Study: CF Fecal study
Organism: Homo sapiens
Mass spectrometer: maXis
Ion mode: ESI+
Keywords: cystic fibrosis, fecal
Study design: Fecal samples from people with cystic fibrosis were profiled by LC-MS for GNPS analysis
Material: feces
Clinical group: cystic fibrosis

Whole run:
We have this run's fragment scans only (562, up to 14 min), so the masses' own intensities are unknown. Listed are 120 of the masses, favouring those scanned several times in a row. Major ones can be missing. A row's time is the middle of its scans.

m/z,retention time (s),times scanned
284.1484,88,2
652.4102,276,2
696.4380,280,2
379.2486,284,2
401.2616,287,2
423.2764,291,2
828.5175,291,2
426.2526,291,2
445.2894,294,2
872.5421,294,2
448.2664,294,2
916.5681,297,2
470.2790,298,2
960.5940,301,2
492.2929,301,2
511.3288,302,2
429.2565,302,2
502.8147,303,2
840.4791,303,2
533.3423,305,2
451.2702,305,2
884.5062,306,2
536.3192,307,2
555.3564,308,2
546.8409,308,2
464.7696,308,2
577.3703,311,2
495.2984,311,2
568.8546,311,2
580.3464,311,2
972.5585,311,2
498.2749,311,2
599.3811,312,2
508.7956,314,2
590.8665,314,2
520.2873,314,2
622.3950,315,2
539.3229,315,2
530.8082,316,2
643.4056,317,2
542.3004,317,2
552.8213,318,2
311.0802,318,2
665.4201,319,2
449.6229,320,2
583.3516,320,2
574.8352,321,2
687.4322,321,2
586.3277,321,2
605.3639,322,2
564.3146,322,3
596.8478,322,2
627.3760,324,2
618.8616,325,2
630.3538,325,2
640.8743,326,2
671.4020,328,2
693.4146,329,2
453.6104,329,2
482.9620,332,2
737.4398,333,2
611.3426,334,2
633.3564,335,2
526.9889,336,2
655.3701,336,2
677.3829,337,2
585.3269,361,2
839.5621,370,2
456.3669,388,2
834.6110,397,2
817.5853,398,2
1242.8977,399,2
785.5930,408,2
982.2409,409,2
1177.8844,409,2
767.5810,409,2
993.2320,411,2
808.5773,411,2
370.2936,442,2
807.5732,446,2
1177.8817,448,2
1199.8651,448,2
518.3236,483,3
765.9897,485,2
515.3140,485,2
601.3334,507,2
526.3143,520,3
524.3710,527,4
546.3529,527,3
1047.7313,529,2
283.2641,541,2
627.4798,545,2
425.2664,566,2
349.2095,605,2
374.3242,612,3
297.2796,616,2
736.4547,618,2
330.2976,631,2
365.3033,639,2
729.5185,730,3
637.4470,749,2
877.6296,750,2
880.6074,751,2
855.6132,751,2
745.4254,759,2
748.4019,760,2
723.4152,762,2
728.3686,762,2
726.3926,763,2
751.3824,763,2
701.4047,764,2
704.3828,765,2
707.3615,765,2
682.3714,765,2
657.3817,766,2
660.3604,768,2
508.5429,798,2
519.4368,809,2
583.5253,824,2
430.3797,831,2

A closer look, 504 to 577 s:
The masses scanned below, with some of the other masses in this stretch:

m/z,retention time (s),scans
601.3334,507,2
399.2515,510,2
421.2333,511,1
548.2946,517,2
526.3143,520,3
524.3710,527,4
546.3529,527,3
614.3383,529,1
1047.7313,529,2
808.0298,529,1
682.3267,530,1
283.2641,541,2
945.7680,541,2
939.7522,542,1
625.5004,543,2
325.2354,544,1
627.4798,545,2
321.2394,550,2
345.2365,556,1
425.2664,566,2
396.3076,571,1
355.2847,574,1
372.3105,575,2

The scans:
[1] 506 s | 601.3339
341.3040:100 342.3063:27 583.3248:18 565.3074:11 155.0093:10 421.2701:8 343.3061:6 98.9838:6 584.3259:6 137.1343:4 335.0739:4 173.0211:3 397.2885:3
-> Likely the lipid LPI 18:0 (C27H53O12P, [M+H]+). (p = 0.78).
Peak formulas, by exact mass: m/z 98.9838 H4O4P+ | m/z 155.0093 C3H8O5P+ | m/z 341.3040 C21H41O3+ | m/z 421.2701 C21H42O6P+ loss of C6H12O6 | m/z 565.3074 C27H50O10P+ loss of 2 H2O | m/z 583.3248 C27H52O11P+ loss of H2O

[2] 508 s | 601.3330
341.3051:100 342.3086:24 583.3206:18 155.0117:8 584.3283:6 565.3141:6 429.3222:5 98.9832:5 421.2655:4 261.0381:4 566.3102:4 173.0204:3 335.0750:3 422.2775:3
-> Likely the lipid LPI 18:0 (C27H53O12P, [M+H]+). (p = 0.79).
Peak formulas, by exact mass: m/z 98.9832 H4O4P+ | m/z 341.3051 C21H41O3+ | m/z 429.3222 C24H45O6+ loss of C3H9O6P | m/z 565.3141 C27H50O10P+ loss of 2 H2O | m/z 583.3206 C27H52O11P+ loss of H2O

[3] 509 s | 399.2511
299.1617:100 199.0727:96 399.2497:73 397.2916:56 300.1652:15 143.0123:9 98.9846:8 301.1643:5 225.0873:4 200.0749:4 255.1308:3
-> Likely Tri(butoxyethyl)phosphate, CCCCOCCOP(=O)(OCCOCCCC)OCCOCCCC (C18H39O7P, [M+H]+). (p = 0.88). Class: Organic phosphoric acids and derivatives.
Possible structures for C18H39O7P [M+H]+ (probability): Tri(butoxyethyl)phosphate, CCCCOCCOP(=O)(OCCOCCCC)OCCOCCCC 88% | tris[2-(2-methylpropoxy)ethyl] phosphate, CC(C)COCCOP(=O)(OCCOCC(C)C)OCCOCC(C)C 3% | other 9%
Peak formulas, by exact mass: m/z 98.9846 H4O4P+ | m/z 199.0727 C6H16O5P+ | m/z 225.0873 C8H18O5P+ loss of C10H22O2 | m/z 299.1617 C12H28O6P+ from *OP(=O)(OCCOCCCC)OCCOCCCC | m/z 399.2497 precursor

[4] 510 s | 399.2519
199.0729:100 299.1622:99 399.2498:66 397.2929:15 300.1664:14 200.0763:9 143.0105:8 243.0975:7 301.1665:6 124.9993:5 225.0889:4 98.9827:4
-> [M+H]+, C18H39O7P, CCCCOCCOP(=O)(OCCOCCCC)OCCOCCCC, Tri(butoxyethyl)phosphate [level 2] The spectrum does not separate it from CCCCOC(C)OP(=O)(OC(C)OCCCC)OC(C)OCCCC. Belongs to Organic acids and derivatives > Organic phosphoric acids and derivatives.
Peak formulas, by exact mass: m/z 98.9827 H4O4P+ | m/z 124.9993 C2H6O4P+ | m/z 143.0105 C2H8O5P+ | m/z 199.0729 C6H16O5P+ | m/z 225.0889 C8H18O5P+ loss of C10H22O2 | m/z 243.0975 C8H20O6P+ loss of C10H20O | m/z 299.1622 C12H28O6P+ loss of C6H12O | m/z 399.2498 precursor

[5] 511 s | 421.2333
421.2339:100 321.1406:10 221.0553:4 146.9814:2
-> Comes out with scan 3, and together they fit one molecule, C18H39O7P, as [M+H]+ there and [M+Na]+ here. Likely Tri(butoxyethyl)phosphate, CCCCOCCOP(=O)(OCCOCCCC)OCCOCCCC (C18H39O7P, [M+Na]+). (p = 0.86). Class: Organic phosphoric acids and derivatives.
Possible structures for C18H39O7P [M+Na]+ (probability): Tri(butoxyethyl)phosphate, CCCCOCCOP(=O)(OCCOCCCC)OCCOCCCC 93% | other 7%
Peak formulas, by exact mass: m/z 146.9814 C2H5NaO4P+ | m/z 321.1406 C12H27NaO6P+ loss of C6H12O | m/z 421.2339 precursor

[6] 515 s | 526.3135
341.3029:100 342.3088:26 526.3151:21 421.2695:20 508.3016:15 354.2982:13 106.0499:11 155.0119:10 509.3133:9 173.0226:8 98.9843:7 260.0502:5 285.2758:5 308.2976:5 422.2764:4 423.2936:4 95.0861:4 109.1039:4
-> Likely the lipid LPS 18:0 (C24H48NO9P, [M+H]+). (p = 0.75).
Peak formulas, by exact mass: m/z 98.9843 H4O4P+ | m/z 106.0499 C3H8NO3+ | m/z 285.2758 C18H37O2+ | m/z 341.3029 C21H41O3+ loss of C3H8NO6P | m/z 354.2982 C21H40NO3+ loss of C3H9O6P | m/z 421.2695 C21H42O6P+ loss of C3H7NO3 | m/z 508.3016 C24H47NO8P+ loss of H2O | m/z 526.3151 precursor

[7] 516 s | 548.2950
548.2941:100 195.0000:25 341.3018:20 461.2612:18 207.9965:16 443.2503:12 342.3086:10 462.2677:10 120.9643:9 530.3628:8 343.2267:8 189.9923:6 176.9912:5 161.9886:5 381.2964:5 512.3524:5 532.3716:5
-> Elutes with scan 6, and together they fit one molecule, C24H48NO9P, as [M+H]+ there and [M+Na]+ here. A weak lead: LPS 18:0, C24H48NO9P, [M+Na]+. (p = 0.58).
Peak formulas, by exact mass: m/z 176.9912 C3H7NaO5P+ | m/z 207.9965 C3H8NNaO6P+ | m/z 341.3018 C21H41O3+ | m/z 343.2267 C22H31O3+ | m/z 443.2503 C21H41NaO6P+ loss of C3H7NO3 | m/z 548.2941 precursor

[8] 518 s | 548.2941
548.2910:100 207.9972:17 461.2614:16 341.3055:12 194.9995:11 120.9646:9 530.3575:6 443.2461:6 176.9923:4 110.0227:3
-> Elutes with scan 6, and together they fit one molecule, C24H48NO9P, as [M+H]+ there and [M+Na]+ here. A weak lead: LPS 18:0, C24H48NO9P, [M+Na]+. (p = 0.57).
Peak formulas, by exact mass: m/z 110.0227 C5H4NO2+ | m/z 176.9923 C3H7NaO5P+ | m/z 207.9972 C3H8NNaO6P+ | m/z 341.3055 C21H41O3+ | m/z 548.2910 precursor

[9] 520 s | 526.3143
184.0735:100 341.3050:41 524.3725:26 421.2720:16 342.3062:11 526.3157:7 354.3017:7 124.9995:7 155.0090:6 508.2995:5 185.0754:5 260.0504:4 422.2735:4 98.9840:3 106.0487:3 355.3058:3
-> A weak lead: LPS 18:0, C24H48NO9P, [M+H]+. (p = 0.57).
Peak formulas, by exact mass: m/z 124.9995 C2H6O4P+ | m/z 155.0090 C3H8O5P+ | m/z 184.0735 C5H15NO4P+ | m/z 341.3050 C21H41O3+ loss of C3H8NO6P | m/z 354.3017 C21H40NO3+ loss of C3H9O6P | m/z 421.2720 C21H42O6P+ loss of C3H7NO3 | m/z 508.2995 C24H47NO8P+ loss of H2O | m/z 526.3157 precursor

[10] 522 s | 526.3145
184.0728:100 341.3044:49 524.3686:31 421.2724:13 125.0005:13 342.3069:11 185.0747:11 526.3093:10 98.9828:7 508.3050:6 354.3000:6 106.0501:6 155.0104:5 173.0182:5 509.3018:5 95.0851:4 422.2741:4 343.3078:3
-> A weak lead: LPS 18:0, C24H48NO9P, [M+H]+. (p = 0.56).
Peak formulas, by exact mass: m/z 95.0851 C7H11+ | m/z 98.9828 H4O4P+ | m/z 106.0501 C3H8NO3+ | m/z 125.0005 C2H6O4P+ | m/z 155.0104 C3H8O5P+ | m/z 184.0728 C5H15NO4P+ | m/z 341.3044 C21H41O3+ loss of C3H8NO6P | m/z 354.3000 C21H40NO3+ loss of C3H9O6P | m/z 421.2724 C21H42O6P+ loss of C3H7NO3 | m/z 508.3050 C24H47NO8P+ loss of H2O | m/z 526.3093 precursor

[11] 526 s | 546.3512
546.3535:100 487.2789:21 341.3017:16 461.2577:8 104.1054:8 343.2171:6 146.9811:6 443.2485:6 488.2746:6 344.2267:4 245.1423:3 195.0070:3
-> A weak lead: LPC 18:0, C26H54NO7P, [M+Na]+. (p = 0.51).
Peak formulas, by exact mass: m/z 104.1054 C5H14NO+ | m/z 146.9811 C2H5NaO4P+ | m/z 341.3017 C21H41O3+ | m/z 443.2485 C21H41NaO6P+ loss of C5H13NO | m/z 487.2789 C23H45NaO7P+ loss of C3H9N | m/z 488.2746 C22H44NNaO7P+ loss of C4H10 | m/z 546.3535 precursor

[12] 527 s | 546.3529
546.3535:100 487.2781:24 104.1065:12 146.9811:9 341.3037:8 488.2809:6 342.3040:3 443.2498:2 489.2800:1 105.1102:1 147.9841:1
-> Lipid LPC 18:0 (C26H54NO7P, [M+Na]+), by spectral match. Class: lysophosphatidylcholine.
Peak formulas, by exact mass: m/z 104.1065 C5H14NO+ | m/z 146.9811 C2H5NaO4P+ | m/z 341.3037 C21H41O3+ | m/z 443.2498 C21H41NaO6P+ loss of C5H13NO | m/z 487.2781 C23H45NaO7P+ loss of C3H9N | m/z 546.3535 precursor

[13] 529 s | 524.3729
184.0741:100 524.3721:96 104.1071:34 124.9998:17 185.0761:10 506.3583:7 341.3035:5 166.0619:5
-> Appears at about the same time as scan 12, and together they fit one molecule, C26H54NO7P, as [M+Na]+ there and [M+H]+ here. Fragments are those of a lysophosphatidylcholine. Mass fits LPC 18:0, C26H54NO7P, as [M+H]+.
Peak formulas, by exact mass: m/z 104.1071 C5H14NO+ | m/z 124.9998 C2H6O4P+ | m/z 166.0619 C5H13NO3P+ | m/z 341.3035 C21H41O3+ loss of C5H14NO4P | m/z 506.3583 C26H53NO6P+ loss of H2O | m/z 524.3721 precursor

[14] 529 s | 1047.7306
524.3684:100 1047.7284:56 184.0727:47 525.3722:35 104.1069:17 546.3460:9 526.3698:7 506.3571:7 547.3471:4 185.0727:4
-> Appears at about the same time as scan 12, and together they fit one molecule, C26H54NO7P, as [M+Na]+ there and [2M+H]+ here. That would make the ion C52H109N2O14P2+.

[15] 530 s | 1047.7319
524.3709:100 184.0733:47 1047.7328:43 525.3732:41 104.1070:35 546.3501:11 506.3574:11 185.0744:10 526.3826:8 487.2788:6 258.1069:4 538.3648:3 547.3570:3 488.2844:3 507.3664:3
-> Appears at about the same time as scan 12, and the two masses fit one molecule, C26H54NO7P, as [M+Na]+ there and [2M+H]+ here. That would make the ion C52H109N2O14P2+.

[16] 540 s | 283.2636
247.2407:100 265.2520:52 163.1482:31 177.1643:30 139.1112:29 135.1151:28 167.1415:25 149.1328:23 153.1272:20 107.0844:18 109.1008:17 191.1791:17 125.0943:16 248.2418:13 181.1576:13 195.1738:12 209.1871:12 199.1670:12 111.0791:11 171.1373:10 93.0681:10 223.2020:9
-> A weak lead: FA 18:1, C18H34O2, [M+H]+. (p = 0.53).
Peak formulas, by exact mass: m/z 107.0844 C8H11+ | m/z 109.1008 C8H13+ loss of C10H22O2 | m/z 111.0791 C7H11O+ loss of C11H24O | m/z 125.0943 C8H13O+ loss of C10H22O | m/z 139.1112 C9H15O+ loss of C9H20O | m/z 149.1328 C11H17+ | m/z 153.1272 C10H17O+ loss of C8H18O | m/z 167.1415 C11H19O+ loss of C7H16O | m/z 171.1373 C10H19O2+ loss of C8H16 | m/z 181.1576 C12H21O+ loss of C6H14O | m/z 195.1738 C13H23O+ loss of C5H12O | m/z 199.1670 C12H23O2+ loss of C6H12 | m/z 247.2407 C18H31+ loss of 2 H2O | m/z 265.2520 C18H33O+ loss of H2O

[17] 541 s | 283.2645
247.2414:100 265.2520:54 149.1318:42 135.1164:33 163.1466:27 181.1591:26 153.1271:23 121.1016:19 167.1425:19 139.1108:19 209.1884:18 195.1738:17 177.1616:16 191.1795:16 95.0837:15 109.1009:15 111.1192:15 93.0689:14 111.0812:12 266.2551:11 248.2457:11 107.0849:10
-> The ion is C18H35O2+. (p = 1.00).
Peak formulas, by exact mass: m/z 93.0689 C7H9+ | m/z 107.0849 C8H11+ | m/z 109.1009 C8H13+ loss of C10H22O2 | m/z 111.0812 C7H11O+ loss of C11H24O | m/z 121.1016 C9H13+ | m/z 135.1164 C10H15+ | m/z 139.1108 C9H15O+ loss of C9H20O | m/z 149.1318 C11H17+ | m/z 153.1271 C10H17O+ loss of C8H18O | m/z 167.1425 C11H19O+ loss of C7H16O | m/z 181.1591 C12H21O+ loss of C6H14O | m/z 195.1738 C13H23O+ loss of C5H12O | m/z 209.1884 C14H25O+ loss of C4H10O | m/z 247.2414 C18H31+ loss of 2 H2O | m/z 265.2520 C18H33O+ loss of H2O

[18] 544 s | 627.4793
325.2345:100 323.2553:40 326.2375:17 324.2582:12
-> Best ion formula, uncertain: C34H68NaO8+. (p = 0.76)

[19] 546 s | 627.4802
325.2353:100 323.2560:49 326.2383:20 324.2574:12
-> Best ion formula, uncertain: C34H68NaO8+. (p = 0.76)

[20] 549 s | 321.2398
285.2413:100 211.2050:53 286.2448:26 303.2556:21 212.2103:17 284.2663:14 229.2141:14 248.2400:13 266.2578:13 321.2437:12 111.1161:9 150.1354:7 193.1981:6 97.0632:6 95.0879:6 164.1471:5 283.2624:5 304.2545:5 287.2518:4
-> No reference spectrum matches. Ranked ion formulas (unconfirmed): C20H33O3+ 0.20. By mass alone: 111.1161 C8H15+.

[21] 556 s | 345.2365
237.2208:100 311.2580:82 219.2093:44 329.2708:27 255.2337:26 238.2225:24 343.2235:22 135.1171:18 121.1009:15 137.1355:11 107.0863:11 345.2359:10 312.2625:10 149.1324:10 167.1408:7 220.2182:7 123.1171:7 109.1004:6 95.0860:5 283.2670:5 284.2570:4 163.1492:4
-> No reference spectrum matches. No confident formula. By mass alone: 149.1324 C11H17+, 135.1171 C10H15+, 123.1171 C9H15+, 121.1009 C9H13+, 107.0863 C8H11+, 95.0860 C7H11+.

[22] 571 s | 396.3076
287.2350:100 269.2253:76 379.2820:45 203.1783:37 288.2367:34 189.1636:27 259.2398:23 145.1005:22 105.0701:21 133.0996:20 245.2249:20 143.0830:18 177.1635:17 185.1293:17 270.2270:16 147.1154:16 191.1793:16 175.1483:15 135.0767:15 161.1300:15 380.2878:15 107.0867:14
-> A weak lead: MG 20:4, C23H38O4, [M+NH4]+. (p = 0.61).
Peak formulas, by exact mass: m/z 105.0701 C8H9+ | m/z 107.0867 C8H11+ | m/z 133.0996 C10H13+ | m/z 145.1005 C11H13+ | m/z 147.1154 C11H15+ | m/z 175.1483 C13H19+ | m/z 177.1635 C13H21+ | m/z 189.1636 C14H21+ | m/z 191.1793 C14H23+ | m/z 203.1783 C15H23+ loss of C8H19NO4 | m/z 245.2249 C18H29+ loss of C5H13NO4 | m/z 259.2398 C19H31+ loss of C4H11NO4 | m/z 269.2253 C20H29+ | m/z 287.2350 C20H31O+ | m/z 379.2820 C23H39O4+ loss of NH3

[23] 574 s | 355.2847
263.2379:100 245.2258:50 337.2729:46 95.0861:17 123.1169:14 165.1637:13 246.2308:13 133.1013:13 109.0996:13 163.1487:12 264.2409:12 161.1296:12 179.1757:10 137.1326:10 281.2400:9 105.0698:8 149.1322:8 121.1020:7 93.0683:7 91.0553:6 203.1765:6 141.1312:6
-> C21H39O4+; most likely C21H38O4 as [M+H]+. No structure assigned. (p = 0.95). Class: Fatty Acyls.
Peak formulas, by exact mass: m/z 91.0553 C7H7+ | m/z 93.0683 C7H9+ | m/z 95.0861 C7H11+ | m/z 105.0698 C8H9+ | m/z 109.0996 C8H13+ | m/z 121.1020 C9H13+ | m/z 123.1169 C9H15+ | m/z 133.1013 C10H13+ | m/z 137.1326 C10H17+ | m/z 149.1322 C11H17+ | m/z 163.1487 C12H19+ loss of C9H20O4 | m/z 165.1637 C12H21+ loss of C9H18O4 | m/z 245.2258 C18H29+ | m/z 263.2379 C18H31O+ loss of C3H8O3 | m/z 337.2729 C21H37O3+ loss of H2O

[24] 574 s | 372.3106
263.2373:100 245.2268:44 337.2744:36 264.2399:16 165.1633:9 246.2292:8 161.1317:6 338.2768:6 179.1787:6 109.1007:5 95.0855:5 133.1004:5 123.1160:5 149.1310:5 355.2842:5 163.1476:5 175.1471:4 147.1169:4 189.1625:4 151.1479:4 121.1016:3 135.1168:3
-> Comes out with scan 23, and the two masses fit one molecule, C21H38O4, as [M+H]+ there and [M+NH4]+ here. That would make the ion C21H42NO4+.
Peak formulas, by exact mass: m/z 95.0855 C7H11+ | m/z 109.1007 C8H13+ | m/z 123.1160 C9H15+ | m/z 133.1004 C10H13+ | m/z 147.1169 C11H15+ | m/z 149.1310 C11H17+ | m/z 161.1317 C12H17+ | m/z 163.1476 C12H19+ | m/z 165.1633 C12H21+ | m/z 175.1471 C13H19+ | m/z 179.1787 C13H23+ loss of C8H19NO4 | m/z 189.1625 C14H21+ | m/z 245.2268 C18H29+ | m/z 263.2373 C18H31O+ | m/z 337.2744 C21H37O3+ loss of H2O + NH3 | m/z 355.2842 C21H39O4+ loss of NH3

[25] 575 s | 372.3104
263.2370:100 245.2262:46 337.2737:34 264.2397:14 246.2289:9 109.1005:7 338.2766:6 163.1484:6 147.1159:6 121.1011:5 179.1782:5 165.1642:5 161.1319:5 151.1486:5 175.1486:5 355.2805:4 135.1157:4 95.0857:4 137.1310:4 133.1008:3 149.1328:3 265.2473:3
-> Appears at about the same time as scan 23, and the two masses fit one molecule, C21H38O4, as [M+H]+ there and [M+NH4]+ here. That would make the ion C21H42NO4+.
Peak formulas, by exact mass: m/z 109.1005 C8H13+ | m/z 121.1011 C9H13+ | m/z 147.1159 C11H15+ | m/z 151.1486 C11H19+ | m/z 161.1319 C12H17+ | m/z 163.1484 C12H19+ | m/z 165.1642 C12H21+ | m/z 175.1486 C13H19+ | m/z 179.1782 C13H23+ loss of C8H19NO4 | m/z 245.2262 C18H29+ | m/z 263.2370 C18H31O+ | m/z 337.2737 C21H37O3+ loss of H2O + NH3 | m/z 355.2805 C21H39O4+ loss of NH3

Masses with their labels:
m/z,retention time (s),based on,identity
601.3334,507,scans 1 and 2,"likely LPI 18:0, C27H53O12P [M+H]+"
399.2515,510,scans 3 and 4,"likely Tri(butoxyethyl)phosphate, C18H39O7P [M+H]+, usually a lab contaminant"
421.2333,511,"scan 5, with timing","probably [M+Na]+ of the molecule that gives 399.2515 (likely Tri(butoxyethyl)phosphate), usually a lab contaminant"
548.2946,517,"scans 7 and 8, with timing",probably [M+Na]+ of the molecule that gives 526.3143 (likely LPS 18:0)
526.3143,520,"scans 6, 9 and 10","likely LPS 18:0, C24H48NO9P [M+H]+"
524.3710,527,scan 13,"LPC 18:0, C26H54NO7P [M+H]+"
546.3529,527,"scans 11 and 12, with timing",probably [M+Na]+ of the molecule that gives 524.3710 (LPC 18:0)
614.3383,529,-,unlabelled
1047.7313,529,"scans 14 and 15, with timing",probably [2M+H]+ of the molecule that gives 524.3710 (LPC 18:0)
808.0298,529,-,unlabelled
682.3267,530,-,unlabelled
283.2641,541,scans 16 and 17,"tentatively FA 18:1, C18H34O2 [M+H]+"
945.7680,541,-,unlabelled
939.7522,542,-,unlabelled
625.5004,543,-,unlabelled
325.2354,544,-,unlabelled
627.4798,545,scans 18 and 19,tentatively C34H68NaO8+
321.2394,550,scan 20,unlabelled
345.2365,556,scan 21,unlabelled
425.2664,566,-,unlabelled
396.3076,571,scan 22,"tentatively MG 20:4, C23H38O4 [M+NH4]+"
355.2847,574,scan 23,probably C21H38O4 [M+H]+
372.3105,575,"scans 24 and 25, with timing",probably [M+NH4]+ of the molecule that gives 355.2847 (C21H38O4)

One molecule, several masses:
- At 510 s, 2 masses probably come from one molecule, likely Tri(butoxyethyl)phosphate (C18H39O7P), usually a lab contaminant: 399.2515 [M+H]+ and 421.2333 [M+Na]+.
- At 520 s, 2 masses probably come from one molecule, likely LPS 18:0 (C24H48NO9P): 526.3143 [M+H]+ and 548.2946 [M+Na]+.
- At 527 s, 3 masses probably come from one molecule, LPC 18:0 (C26H54NO7P): 524.3710 [M+H]+, 546.3529 [M+Na]+ and 1047.7313 [2M+H]+.
- At 574 s, 2 masses probably come from one molecule, C21H38O4: 355.2847 [M+H]+ and 372.3105 [M+NH4]+.